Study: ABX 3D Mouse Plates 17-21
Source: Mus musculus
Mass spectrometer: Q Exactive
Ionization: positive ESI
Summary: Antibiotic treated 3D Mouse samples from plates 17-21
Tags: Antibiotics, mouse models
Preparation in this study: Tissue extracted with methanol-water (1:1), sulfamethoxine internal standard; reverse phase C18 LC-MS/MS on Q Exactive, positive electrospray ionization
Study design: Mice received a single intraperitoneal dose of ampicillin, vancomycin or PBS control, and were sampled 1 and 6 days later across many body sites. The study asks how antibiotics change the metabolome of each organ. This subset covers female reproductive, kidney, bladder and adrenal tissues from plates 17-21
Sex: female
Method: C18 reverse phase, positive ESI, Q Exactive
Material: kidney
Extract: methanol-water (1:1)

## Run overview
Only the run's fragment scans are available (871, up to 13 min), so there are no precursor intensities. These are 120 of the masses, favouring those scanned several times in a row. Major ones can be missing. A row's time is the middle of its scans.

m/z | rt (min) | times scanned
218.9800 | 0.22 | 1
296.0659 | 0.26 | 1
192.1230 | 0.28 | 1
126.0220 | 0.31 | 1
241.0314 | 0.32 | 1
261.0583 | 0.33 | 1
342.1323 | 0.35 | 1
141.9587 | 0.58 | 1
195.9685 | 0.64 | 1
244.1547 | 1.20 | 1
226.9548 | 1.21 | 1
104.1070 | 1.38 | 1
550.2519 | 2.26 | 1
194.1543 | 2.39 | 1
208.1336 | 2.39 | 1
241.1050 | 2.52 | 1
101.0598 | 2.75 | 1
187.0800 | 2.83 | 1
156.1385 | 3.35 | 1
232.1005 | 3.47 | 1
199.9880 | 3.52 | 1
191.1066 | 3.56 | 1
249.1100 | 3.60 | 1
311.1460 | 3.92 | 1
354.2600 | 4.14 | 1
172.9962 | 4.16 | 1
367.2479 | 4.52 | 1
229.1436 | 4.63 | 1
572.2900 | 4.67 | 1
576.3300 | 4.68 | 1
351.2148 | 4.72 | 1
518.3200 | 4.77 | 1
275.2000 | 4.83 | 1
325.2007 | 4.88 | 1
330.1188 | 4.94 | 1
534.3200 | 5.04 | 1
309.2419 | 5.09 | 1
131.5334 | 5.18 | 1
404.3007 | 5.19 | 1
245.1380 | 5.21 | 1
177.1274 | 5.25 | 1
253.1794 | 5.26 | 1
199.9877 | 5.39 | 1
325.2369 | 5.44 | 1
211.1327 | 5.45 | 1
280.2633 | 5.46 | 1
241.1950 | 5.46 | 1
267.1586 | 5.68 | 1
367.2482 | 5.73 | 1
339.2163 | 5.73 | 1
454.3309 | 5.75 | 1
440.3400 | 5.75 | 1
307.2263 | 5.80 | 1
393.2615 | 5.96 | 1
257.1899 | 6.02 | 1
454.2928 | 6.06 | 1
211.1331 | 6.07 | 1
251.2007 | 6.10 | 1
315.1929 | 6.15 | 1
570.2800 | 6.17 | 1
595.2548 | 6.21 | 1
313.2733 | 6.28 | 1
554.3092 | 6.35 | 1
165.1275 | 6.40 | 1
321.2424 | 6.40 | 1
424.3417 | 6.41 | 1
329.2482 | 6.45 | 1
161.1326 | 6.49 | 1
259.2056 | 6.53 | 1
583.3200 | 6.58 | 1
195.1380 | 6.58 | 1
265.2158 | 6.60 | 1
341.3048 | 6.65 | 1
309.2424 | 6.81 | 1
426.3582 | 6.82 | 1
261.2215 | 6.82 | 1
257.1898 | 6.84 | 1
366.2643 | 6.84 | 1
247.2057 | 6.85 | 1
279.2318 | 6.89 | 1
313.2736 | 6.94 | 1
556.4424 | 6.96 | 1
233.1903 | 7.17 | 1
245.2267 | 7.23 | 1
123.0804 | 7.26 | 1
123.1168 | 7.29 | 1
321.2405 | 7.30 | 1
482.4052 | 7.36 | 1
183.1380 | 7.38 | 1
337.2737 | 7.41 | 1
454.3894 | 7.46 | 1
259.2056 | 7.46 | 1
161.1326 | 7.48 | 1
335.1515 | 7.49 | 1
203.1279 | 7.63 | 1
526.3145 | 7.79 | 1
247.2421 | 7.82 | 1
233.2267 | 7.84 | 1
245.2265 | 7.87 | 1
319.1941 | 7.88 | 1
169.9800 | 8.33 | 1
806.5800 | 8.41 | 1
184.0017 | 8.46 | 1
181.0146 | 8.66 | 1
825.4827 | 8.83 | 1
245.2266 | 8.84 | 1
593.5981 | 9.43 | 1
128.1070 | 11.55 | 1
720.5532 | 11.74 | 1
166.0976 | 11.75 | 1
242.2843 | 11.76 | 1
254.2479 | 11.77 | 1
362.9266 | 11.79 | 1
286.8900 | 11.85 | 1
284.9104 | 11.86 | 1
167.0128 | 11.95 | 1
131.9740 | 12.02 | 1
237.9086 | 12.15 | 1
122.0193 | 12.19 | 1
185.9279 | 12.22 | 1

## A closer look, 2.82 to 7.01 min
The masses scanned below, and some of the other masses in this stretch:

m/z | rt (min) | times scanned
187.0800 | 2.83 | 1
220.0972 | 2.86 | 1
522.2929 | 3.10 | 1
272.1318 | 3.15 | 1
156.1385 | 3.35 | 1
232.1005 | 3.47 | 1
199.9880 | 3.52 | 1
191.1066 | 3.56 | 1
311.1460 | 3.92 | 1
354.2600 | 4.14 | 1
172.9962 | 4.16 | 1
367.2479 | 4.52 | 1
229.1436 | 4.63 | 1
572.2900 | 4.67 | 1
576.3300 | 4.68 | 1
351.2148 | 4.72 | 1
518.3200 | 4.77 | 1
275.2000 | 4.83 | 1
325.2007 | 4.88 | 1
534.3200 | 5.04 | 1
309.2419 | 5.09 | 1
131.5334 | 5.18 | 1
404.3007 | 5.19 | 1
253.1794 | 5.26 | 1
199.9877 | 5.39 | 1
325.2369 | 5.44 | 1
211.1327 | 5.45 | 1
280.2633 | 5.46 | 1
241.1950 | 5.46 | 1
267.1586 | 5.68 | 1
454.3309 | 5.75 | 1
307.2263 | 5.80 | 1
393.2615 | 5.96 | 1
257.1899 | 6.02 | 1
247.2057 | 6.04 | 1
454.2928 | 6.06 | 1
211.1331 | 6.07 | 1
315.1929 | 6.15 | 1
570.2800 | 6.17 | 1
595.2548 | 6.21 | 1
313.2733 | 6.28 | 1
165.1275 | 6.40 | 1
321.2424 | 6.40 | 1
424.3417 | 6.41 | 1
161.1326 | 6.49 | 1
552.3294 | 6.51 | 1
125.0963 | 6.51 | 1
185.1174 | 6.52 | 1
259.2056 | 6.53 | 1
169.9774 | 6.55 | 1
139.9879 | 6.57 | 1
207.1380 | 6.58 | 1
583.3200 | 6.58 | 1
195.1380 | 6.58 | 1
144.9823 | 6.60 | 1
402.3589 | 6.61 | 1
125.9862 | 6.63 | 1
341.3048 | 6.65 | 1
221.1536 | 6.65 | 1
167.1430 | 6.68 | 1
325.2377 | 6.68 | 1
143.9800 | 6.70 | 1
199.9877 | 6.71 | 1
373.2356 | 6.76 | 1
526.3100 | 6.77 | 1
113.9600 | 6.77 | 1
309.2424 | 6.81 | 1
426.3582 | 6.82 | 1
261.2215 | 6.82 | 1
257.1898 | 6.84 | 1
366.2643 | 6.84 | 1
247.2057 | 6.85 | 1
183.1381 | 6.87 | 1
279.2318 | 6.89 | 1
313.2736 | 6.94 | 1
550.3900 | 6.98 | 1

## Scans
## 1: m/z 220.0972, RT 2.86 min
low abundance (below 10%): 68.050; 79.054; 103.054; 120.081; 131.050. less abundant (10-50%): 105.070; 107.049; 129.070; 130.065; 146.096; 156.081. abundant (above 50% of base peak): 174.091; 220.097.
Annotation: Level 3: related to the [M+H]+ ion of 2-oxo-1,2,3,4-tetrahydroquinoline-4-carboxylic acid, O=C1CC(C(=O)O)c2ccccc2N1, with +C2H4 (+28.0313 Da). (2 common, 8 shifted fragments) Formula C12H13NO3, [M+H]+. The formula is firmer than the structure.
Peak assignments:
79.054: C6H7+ (C6H7NO3 lost)
103.054: C8H7+ (C4H7NO3 lost)
105.070: C8H9+ (C4H5NO3 lost)
129.070: C10H9+ (C2H5NO3 lost)
130.065: C9H8N+ (C3H6O3 lost)
146.096: C10H12N+ (C2H2O3 lost)
156.081: C11H10N+ (CH2O2 + H2O lost)
174.091: C11H12NO+ (CH2O2 lost)
220.097: precursor

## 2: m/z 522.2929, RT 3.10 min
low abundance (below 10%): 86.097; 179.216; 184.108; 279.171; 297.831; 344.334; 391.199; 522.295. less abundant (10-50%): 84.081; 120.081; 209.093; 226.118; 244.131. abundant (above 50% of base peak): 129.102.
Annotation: Likely formula C25H39N5O7 ([M+H]+, ion C25H40N5O7+). (p = 0.97). Class: Polypeptides.
Peak assignments:
84.081: C5H10N+
86.097: C5H12N+
120.081: C8H10N+
129.102: C6H13N2O+
184.108: C8H14N3O2+
209.093: C10H13N2O3+
226.118: C10H16N3O3+
279.171: C15H23N2O3+
522.295: precursor
Possible structures for C25H39N5O7 [M+H]+ (probability):
CC(C)CC(NC(=O)C(Cc1ccccc1)NC(=O)C(CCCCN)NC(=O)C(N)CC(=O)O)C(=O)O (in silico): 0.05
CCC(C)C(NC(=O)C(Cc1ccccc1)NC(=O)C(CCCCN)NC(=O)C(N)CC(=O)O)C(=O)O (in silico): 0.05
not listed: 0.90

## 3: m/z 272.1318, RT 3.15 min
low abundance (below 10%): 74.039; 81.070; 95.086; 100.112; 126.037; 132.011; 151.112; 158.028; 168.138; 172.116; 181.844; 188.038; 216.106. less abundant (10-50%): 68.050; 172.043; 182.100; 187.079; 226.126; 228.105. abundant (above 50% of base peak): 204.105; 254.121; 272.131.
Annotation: The ion is C13H22NO3S+. (p = 0.91). Class: Carboxylic acids and derivatives.
Peak assignments:
68.050: C4H6N+
81.070: C6H9+ (C7H13NO3S lost)
95.086: C7H11+ (C6H11NO3S lost)
100.112: C6H14N+ (C7H8O3S lost)
126.037: C6H8NS+ (C7H14O3 lost)
132.011: C4H6NO2S+ (C9H16O lost)
151.112: C10H15O+ (C3H7NO2S lost)
168.138: C10H18NO+ (C3H4O2S lost)
172.043: C7H10NO2S+ (C6H12O lost)
172.116: C9H18NS+ (C4H4O3 lost)
182.100: C10H16NS+ (C3H6O3 lost)
187.079: C9H15O2S+ (C4H7NO lost)
188.038: C7H10NO3S+ (C6H12 lost)
204.105: C9H18NO2S+ (C4H4O lost)
216.106: C10H18NO2S+ (C3H4O lost)
226.126: C12H20NOS+ (CH2O2 lost)
228.105: C11H18NO2S+ (C2H4O lost)
254.121: C13H20NO2S+ (H2O lost)
272.131: precursor

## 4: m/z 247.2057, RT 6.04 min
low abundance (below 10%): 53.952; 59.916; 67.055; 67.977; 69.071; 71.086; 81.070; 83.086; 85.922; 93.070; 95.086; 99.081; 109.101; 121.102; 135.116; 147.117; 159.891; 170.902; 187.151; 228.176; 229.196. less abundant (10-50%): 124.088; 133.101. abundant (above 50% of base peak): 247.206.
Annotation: The ion is C17H27O+. (p = 0.98).
Peak assignments:
67.055: C5H7+ (C12H20O lost)
71.086: C5H11+ (C12H16O lost)
81.070: C6H9+ (C11H18O lost)
83.086: C6H11+ (C11H16O lost)
93.070: C7H9+ (C10H18O lost)
95.086: C7H11+ (C10H16O lost)
99.081: C6H11O+ (C11H16 lost)
109.101: C8H13+ (C9H14O lost)
121.102: C9H13+ (C8H14O lost)
133.101: C10H13+ (C7H14O lost)
135.116: C10H15+ (C7H12O lost)
147.117: C11H15+ (C6H12O lost)
229.196: C17H25+ (H2O lost)
247.206: precursor
Possible structures for C17H26O [M+H]+ (probability):
heptadeca-8,10,12,14-tetraenal, CCC=CC=CC=CC=CCCCCCCC=O: 0.10
not listed: 0.90

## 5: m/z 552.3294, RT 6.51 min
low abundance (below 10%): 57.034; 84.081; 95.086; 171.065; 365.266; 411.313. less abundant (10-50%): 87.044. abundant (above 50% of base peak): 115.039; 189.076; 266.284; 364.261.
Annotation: Ion formula probably C26H51NO9P+. (p = 0.58).
Peak assignments:
57.034: C3H5O+
84.081: C5H10N+
87.044: C4H7O2+
95.086: C7H11+
115.039: C5H7O3+
171.065: C8H11O4+
189.076: C8H13O5+
266.284: C18H36N+
364.261: C18H39NO4P+ (C8H12O5 lost)

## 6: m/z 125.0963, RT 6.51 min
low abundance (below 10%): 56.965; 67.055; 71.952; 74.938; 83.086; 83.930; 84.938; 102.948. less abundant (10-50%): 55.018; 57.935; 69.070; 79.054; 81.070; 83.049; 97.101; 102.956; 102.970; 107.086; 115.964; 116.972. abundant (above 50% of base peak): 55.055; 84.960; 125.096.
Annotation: The ion is C8H13O+. Possibly formed in the source.

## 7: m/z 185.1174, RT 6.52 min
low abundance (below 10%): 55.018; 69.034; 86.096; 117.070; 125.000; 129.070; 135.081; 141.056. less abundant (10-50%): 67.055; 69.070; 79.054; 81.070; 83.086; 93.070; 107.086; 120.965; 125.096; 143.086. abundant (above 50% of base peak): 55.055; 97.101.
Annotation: The ion is C10H17O3+. (p = 1.00).
Peak assignments:
55.018: C3H3O+ (C7H14O2 lost)
55.055: C4H7+ (C6H10O3 lost)
67.055: C5H7+ (C5H10O3 lost)
69.034: C4H5O+ (C6H12O2 lost)
69.070: C5H9+ (C5H8O3 lost)
79.054: C6H7+ (C4H10O3 lost)
81.070: C6H9+ (C4H8O3 lost)
83.086: C6H11+ (C4H6O3 lost)
93.070: C7H9+ (C3H8O3 lost)
97.101: C7H13+ (C3H4O3 lost)
107.086: C8H11+ (C2H6O3 lost)
117.070: C9H9+
125.096: C8H13O+ (C2H4O2 lost)
135.081: C9H11O+

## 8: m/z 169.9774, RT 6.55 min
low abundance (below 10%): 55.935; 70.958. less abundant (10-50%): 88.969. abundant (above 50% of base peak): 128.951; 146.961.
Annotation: Likely inorganic or metal-containing ion. (p = 0.80)

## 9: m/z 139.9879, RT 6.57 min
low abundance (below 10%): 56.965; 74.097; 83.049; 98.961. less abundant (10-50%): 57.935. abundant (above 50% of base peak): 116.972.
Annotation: Likely inorganic or metal-containing ion. A better scan would help confirm this. (p = 0.78)

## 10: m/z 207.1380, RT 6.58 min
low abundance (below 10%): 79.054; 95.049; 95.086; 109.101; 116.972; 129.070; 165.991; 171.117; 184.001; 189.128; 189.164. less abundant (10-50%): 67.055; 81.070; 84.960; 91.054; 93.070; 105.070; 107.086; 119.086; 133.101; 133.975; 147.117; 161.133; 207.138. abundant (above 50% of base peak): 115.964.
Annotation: Ion formula probably C13H19O2+. (p = 0.79).
Peak assignments:
67.055: C5H7+ (C8H12O2 lost)
79.054: C6H7+ (C7H12O2 lost)
81.070: C6H9+ (C7H10O2 lost)
91.054: C7H7+ (C6H12O2 lost)
93.070: C7H9+ (C6H10O2 lost)
95.049: C6H7O+ (C7H12O lost)
95.086: C7H11+ (C6H8O2 lost)
105.070: C8H9+ (C5H10O2 lost)
107.086: C8H11+ (C5H8O2 lost)
109.101: C8H13+ (C5H6O2 lost)
119.086: C9H11+ (C4H8O2 lost)
129.070: C10H9+
133.101: C10H13+ (C3H6O2 lost)
147.117: C11H15+ (C2H4O2 lost)
161.133: C12H17+ (CH2O2 lost)
171.117: C13H15+ (2 H2O lost)
189.128: C13H17O+ (H2O lost)
207.138: precursor

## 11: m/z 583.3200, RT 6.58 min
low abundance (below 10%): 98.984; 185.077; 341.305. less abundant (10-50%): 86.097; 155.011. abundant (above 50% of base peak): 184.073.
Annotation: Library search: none. Candidate ion formulas, none certain: C27H48N2NaO10+, score 0.12. By mass alone: 86.097 C5H12N+.

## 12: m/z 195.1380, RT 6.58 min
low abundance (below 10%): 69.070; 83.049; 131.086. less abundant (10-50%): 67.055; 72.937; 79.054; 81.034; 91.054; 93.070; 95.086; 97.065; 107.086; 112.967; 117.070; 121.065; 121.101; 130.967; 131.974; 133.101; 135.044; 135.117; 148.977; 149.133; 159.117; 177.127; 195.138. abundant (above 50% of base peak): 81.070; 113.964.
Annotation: Likely formula C12H18O2 ([M+H]+, ion C12H19O2+). (p = 0.93). Class: Lactones.
Peak assignments:
67.055: C5H7+ (C7H12O2 lost)
69.070: C5H9+ (C7H10O2 lost)
79.054: C6H7+ (C6H12O2 lost)
81.034: C5H5O+ (C7H14O lost)
81.070: C6H9+ (C6H10O2 lost)
83.049: C5H7O+ (C7H12O lost)
91.054: C7H7+ (C5H12O2 lost)
93.070: C7H9+ (C5H10O2 lost)
95.086: C7H11+ (C5H8O2 lost)
97.065: C6H9O+ (C6H10O lost)
107.086: C8H11+ (C4H8O2 lost)
117.070: C9H9+
121.065: C8H9O+ (C4H10O lost)
121.101: C9H13+ (C3H6O2 lost)
131.086: C10H11+
133.101: C10H13+ (C2H6O2 lost)
135.117: C10H15+ (C2H4O2 lost)
149.133: C11H17+ (CH2O2 lost)
159.117: C12H15+ (2 H2O lost)
177.127: C12H17O+ (H2O lost)
195.138: precursor

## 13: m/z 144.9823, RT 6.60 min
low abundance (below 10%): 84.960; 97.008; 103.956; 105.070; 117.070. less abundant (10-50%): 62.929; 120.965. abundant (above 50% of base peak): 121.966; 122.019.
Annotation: Likely inorganic or metal-containing ion. (p = 0.80)

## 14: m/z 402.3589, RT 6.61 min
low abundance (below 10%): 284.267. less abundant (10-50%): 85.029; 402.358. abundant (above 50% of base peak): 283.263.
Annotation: Ion formula probably C23H48NO4+. (p = 0.63).
Peak assignments:
85.029: C4H5O2+
283.263: C18H35O2+ (C5H13NO2 lost)
402.358: precursor

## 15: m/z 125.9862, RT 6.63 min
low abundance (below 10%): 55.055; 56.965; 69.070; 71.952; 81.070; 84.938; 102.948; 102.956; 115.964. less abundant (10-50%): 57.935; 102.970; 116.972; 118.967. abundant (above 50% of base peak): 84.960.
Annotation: Likely inorganic or metal-containing ion. (p = 0.80)

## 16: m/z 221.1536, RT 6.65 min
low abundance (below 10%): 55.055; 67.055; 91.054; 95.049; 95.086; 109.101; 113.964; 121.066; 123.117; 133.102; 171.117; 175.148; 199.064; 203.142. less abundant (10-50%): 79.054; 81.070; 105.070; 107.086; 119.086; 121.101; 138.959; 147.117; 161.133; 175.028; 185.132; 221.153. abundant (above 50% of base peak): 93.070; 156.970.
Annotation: The ion is C14H21O2+. (p = 1.00).
Peak assignments:
55.055: C4H7+ (C10H14O2 lost)
67.055: C5H7+ (C9H14O2 lost)
79.054: C6H7+ (C8H14O2 lost)
81.070: C6H9+ (C8H12O2 lost)
91.054: C7H7+ (C7H14O2 lost)
93.070: C7H9+ (C7H12O2 lost)
95.049: C6H7O+ (C8H14O lost)
95.086: C7H11+ (C7H10O2 lost)
105.070: C8H9+ (C6H12O2 lost)
107.086: C8H11+ (C6H10O2 lost)
109.101: C8H13+ (C6H8O2 lost)
119.086: C9H11+ (C5H10O2 lost)
121.101: C9H13+ (C5H8O2 lost)
123.117: C9H15+ (C5H6O2 lost)
133.102: C10H13+ (C4H8O2 lost)
147.117: C11H15+ (C3H6O2 lost)
161.133: C12H17+ (C2H4O2 lost)
171.117: C13H15+
175.148: C13H19+ (CH2O2 lost)
185.132: C14H17+ (2 H2O lost)
203.142: C14H19O+ (H2O lost)
221.153: precursor

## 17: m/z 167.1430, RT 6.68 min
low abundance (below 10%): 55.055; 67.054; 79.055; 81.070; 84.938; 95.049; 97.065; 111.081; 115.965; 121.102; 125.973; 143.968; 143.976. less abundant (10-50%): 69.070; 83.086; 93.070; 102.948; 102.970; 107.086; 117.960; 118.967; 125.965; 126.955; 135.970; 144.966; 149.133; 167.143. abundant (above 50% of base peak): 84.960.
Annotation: The ion is C11H19O+. Some main peaks are unassigned, so the spectrum may be mixed.

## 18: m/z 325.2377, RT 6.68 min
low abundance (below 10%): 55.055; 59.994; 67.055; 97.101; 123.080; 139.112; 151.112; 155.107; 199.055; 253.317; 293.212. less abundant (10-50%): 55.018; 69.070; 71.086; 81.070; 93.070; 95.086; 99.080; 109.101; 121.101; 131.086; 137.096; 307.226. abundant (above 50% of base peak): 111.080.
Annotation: A weak lead: FA 18:3;O2 methyl ester, C19H32O4, [M+H]+. (p = 0.51).
Peak assignments:
55.018: C3H3O+
55.055: C4H7+
67.055: C5H7+
69.070: C5H9+
71.086: C5H11+
81.070: C6H9+
93.070: C7H9+
95.086: C7H11+
97.101: C7H13+
99.080: C6H11O+
109.101: C8H13+
111.080: C7H11O+
121.101: C9H13+
123.080: C8H11O+
131.086: C10H11+
137.096: C9H13O+ (C10H20O3 lost)
139.112: C9H15O+ (C10H18O3 lost)
151.112: C10H15O+ (C9H18O3 lost)
155.107: C9H15O2+ (C10H18O2 lost)
293.212: C18H29O3+ (CH4O lost)

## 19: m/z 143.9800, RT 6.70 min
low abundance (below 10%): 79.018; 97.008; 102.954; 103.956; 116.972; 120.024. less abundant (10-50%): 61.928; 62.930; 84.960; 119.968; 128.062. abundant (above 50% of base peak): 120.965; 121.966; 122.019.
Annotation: Likely inorganic or metal-containing ion. (p = 0.80)

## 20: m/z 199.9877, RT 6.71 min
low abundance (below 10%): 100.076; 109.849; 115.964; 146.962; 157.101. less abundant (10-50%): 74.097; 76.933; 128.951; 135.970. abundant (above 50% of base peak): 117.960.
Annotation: Likely inorganic or metal-containing ion. (p = 0.80)

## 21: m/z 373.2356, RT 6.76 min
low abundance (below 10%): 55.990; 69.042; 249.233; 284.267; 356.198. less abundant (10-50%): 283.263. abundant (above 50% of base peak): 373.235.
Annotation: Ion formula probably C21H34NaO4+. A better scan would help confirm this.

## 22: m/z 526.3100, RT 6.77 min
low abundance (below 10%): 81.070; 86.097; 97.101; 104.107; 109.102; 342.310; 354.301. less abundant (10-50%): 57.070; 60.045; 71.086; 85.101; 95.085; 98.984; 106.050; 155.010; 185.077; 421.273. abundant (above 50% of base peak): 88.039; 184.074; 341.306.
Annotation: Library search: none. No confident formula. By mass alone: 106.050 C3H8NO3+, 104.107 C5H14NO+, 97.101 C7H13+, 95.085 C7H11+, 88.039 C3H6NO2+, 86.097 C5H12N+, 85.101 C6H13+, 81.070 C6H9+, 71.086 C5H11+, 60.045 C2H6NO+, 57.070 C4H9+.

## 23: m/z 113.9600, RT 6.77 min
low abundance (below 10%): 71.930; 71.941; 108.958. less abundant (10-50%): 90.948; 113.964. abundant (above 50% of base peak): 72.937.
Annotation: Likely inorganic or metal-containing ion. (p = 0.80)

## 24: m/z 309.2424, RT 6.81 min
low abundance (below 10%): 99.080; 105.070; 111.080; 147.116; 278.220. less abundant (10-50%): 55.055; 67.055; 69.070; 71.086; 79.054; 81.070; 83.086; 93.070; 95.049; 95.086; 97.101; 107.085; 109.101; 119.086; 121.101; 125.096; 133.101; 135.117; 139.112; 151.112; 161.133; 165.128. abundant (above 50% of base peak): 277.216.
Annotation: A weak lead: FA 18:3;O methyl ester, C19H32O3, [M+H]+. (p = 0.63).
Peak assignments:
55.055: C4H7+
67.055: C5H7+
69.070: C5H9+
71.086: C5H11+
79.054: C6H7+
81.070: C6H9+
83.086: C6H11+
93.070: C7H9+
95.049: C6H7O+
95.086: C7H11+
97.101: C7H13+
99.080: C6H11O+
105.070: C8H9+
107.085: C8H11+
109.101: C8H13+
111.080: C7H11O+ (C12H22O2 lost)
119.086: C9H11+ (C10H22O3 lost)
121.101: C9H13+ (C10H20O3 lost)
125.096: C8H13O+ (C11H20O2 lost)
133.101: C10H13+ (C9H20O3 lost)
135.117: C10H15+ (C9H18O3 lost)
139.112: C9H15O+ (C10H18O2 lost)
147.116: C11H15+ (C8H18O3 lost)
151.112: C10H15O+ (C9H18O2 lost)
161.133: C12H17+ (C7H16O3 lost)
165.128: C11H17O+ (C8H16O2 lost)
277.216: C18H29O2+ (CH4O lost)

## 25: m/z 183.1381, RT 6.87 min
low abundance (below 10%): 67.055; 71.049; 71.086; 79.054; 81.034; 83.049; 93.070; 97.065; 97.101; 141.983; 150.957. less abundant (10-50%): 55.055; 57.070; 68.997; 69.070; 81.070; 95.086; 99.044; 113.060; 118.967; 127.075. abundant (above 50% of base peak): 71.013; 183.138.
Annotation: Likely formula C11H18O2 ([M+H]+, ion C11H19O2+). (p = 0.95).
Peak assignments:
55.055: C4H7+ (C7H12O2 lost)
57.070: C4H9+ (C7H10O2 lost)
67.055: C5H7+ (C6H12O2 lost)
68.997: C3HO2+ (C8H18 lost)
69.070: C5H9+ (C6H10O2 lost)
71.013: C3H3O2+ (C8H16 lost)
71.049: C4H7O+ (C7H12O lost)
71.086: C5H11+ (C6H8O2 lost)
79.054: C6H7+ (C5H12O2 lost)
81.034: C5H5O+ (C6H14O lost)
81.070: C6H9+ (C5H10O2 lost)
83.049: C5H7O+ (C6H12O lost)
93.070: C7H9+ (C4H10O2 lost)
95.086: C7H11+ (C4H8O2 lost)
97.065: C6H9O+ (C5H10O lost)
97.101: C7H13+ (C4H6O2 lost)
99.044: C5H7O2+ (C6H12 lost)
113.060: C6H9O2+ (C5H10 lost)
127.075: C7H11O2+ (C4H8 lost)
183.138: precursor
Possible structures for C11H18O2 [M+H]+ (probability):
2-hexyl-2,3-dihydropyran-4-one, CCCCCCC1CC(=O)C=CO1: 0.18
4-hexyl-3-hydroxycyclopent-2-en-1-one, CCCCCCC1CC(=O)C=C1O: 0.04
3-methyl-2-pentyl-2,3-dihydropyran-4-one, CCCCCC1OC=CC(=O)C1C: 0.04
2-methyl-2-pentyl-3H-pyran-4-one, CCCCCC1(C)CC(=O)C=CO1: 0.04
not listed: 0.70

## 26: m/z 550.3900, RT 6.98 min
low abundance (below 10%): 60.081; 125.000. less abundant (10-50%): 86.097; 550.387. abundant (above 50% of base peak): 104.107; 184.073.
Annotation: The ion is C28H57NO7P+. (p = 1.00). Class: Glycerophospholipids.
Peak assignments:
60.081: C3H10N+
86.097: C5H12N+
104.107: C5H14NO+
125.000: C2H6O4P+
184.073: C5H15NO4P+
550.387: precursor

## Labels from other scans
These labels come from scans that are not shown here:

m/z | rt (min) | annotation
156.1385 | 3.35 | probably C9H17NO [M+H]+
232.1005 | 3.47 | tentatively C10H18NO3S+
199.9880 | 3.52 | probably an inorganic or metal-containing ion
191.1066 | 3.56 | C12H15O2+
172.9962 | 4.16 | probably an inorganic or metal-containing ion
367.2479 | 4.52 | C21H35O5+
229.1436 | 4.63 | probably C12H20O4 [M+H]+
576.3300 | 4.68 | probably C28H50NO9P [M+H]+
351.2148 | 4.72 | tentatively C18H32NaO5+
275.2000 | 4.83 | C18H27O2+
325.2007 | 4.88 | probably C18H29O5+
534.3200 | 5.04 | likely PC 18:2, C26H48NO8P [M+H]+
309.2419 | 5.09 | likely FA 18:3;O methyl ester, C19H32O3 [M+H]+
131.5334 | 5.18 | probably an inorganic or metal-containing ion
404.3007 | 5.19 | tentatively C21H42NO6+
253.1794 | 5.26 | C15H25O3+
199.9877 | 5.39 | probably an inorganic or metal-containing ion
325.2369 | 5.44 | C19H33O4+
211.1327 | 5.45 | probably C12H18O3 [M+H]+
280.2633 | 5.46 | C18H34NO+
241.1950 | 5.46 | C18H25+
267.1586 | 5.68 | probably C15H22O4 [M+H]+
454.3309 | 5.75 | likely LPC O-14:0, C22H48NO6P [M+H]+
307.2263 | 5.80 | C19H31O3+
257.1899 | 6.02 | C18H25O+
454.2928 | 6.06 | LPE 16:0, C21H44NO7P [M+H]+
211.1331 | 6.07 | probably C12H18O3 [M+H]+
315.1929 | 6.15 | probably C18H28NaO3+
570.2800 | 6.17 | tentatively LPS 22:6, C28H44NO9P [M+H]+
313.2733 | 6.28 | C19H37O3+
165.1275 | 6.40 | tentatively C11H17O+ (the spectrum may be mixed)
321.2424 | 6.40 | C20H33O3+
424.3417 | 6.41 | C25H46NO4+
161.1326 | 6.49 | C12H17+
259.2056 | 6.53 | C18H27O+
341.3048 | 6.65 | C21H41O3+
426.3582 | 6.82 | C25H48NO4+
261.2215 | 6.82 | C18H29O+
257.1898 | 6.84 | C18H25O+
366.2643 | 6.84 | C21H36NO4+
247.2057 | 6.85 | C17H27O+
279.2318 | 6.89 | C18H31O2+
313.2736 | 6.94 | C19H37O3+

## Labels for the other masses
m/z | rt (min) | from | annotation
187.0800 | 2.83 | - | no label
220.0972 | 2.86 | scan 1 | probably C12H13NO3 [M+H]+
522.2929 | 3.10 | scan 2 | probably C25H39N5O7 [M+H]+
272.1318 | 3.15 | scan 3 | C13H22NO3S+
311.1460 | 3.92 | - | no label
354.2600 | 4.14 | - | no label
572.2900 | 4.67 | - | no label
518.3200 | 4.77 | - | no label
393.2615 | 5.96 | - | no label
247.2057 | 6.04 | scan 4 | C17H27O+
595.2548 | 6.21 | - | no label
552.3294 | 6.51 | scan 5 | tentatively C26H51NO9P+
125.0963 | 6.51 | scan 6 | probably C8H13O+
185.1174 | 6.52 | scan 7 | C10H17O3+
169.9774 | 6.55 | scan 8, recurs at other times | probably an inorganic or metal-containing ion (perhaps background, or a peak's tail)
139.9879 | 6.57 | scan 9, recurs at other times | probably an inorganic or metal-containing ion (perhaps background, or a peak's tail)
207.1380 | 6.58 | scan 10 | tentatively C13H19O2+
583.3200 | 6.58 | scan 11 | no label
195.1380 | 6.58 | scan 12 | probably C12H18O2 [M+H]+
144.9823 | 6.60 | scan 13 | probably an inorganic or metal-containing ion
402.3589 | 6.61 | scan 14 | tentatively C23H48NO4+
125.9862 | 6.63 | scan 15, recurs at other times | probably an inorganic or metal-containing ion (perhaps background, or a peak's tail)
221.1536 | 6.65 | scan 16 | C14H21O2+
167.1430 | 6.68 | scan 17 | probably C11H19O+ (the spectrum may be mixed)
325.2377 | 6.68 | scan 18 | tentatively FA 18:3;O2 methyl ester, C19H32O4 [M+H]+
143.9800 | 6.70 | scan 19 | probably an inorganic or metal-containing ion
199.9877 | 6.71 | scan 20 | probably an inorganic or metal-containing ion
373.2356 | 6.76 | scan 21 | tentatively C21H34NaO4+
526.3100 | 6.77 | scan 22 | no label
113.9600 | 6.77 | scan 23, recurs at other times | probably an inorganic or metal-containing ion (perhaps background, or a peak's tail)
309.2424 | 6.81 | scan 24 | tentatively FA 18:3;O methyl ester, C19H32O3 [M+H]+
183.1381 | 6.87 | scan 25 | probably C11H18O2 [M+H]+
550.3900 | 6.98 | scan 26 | C28H57NO7P+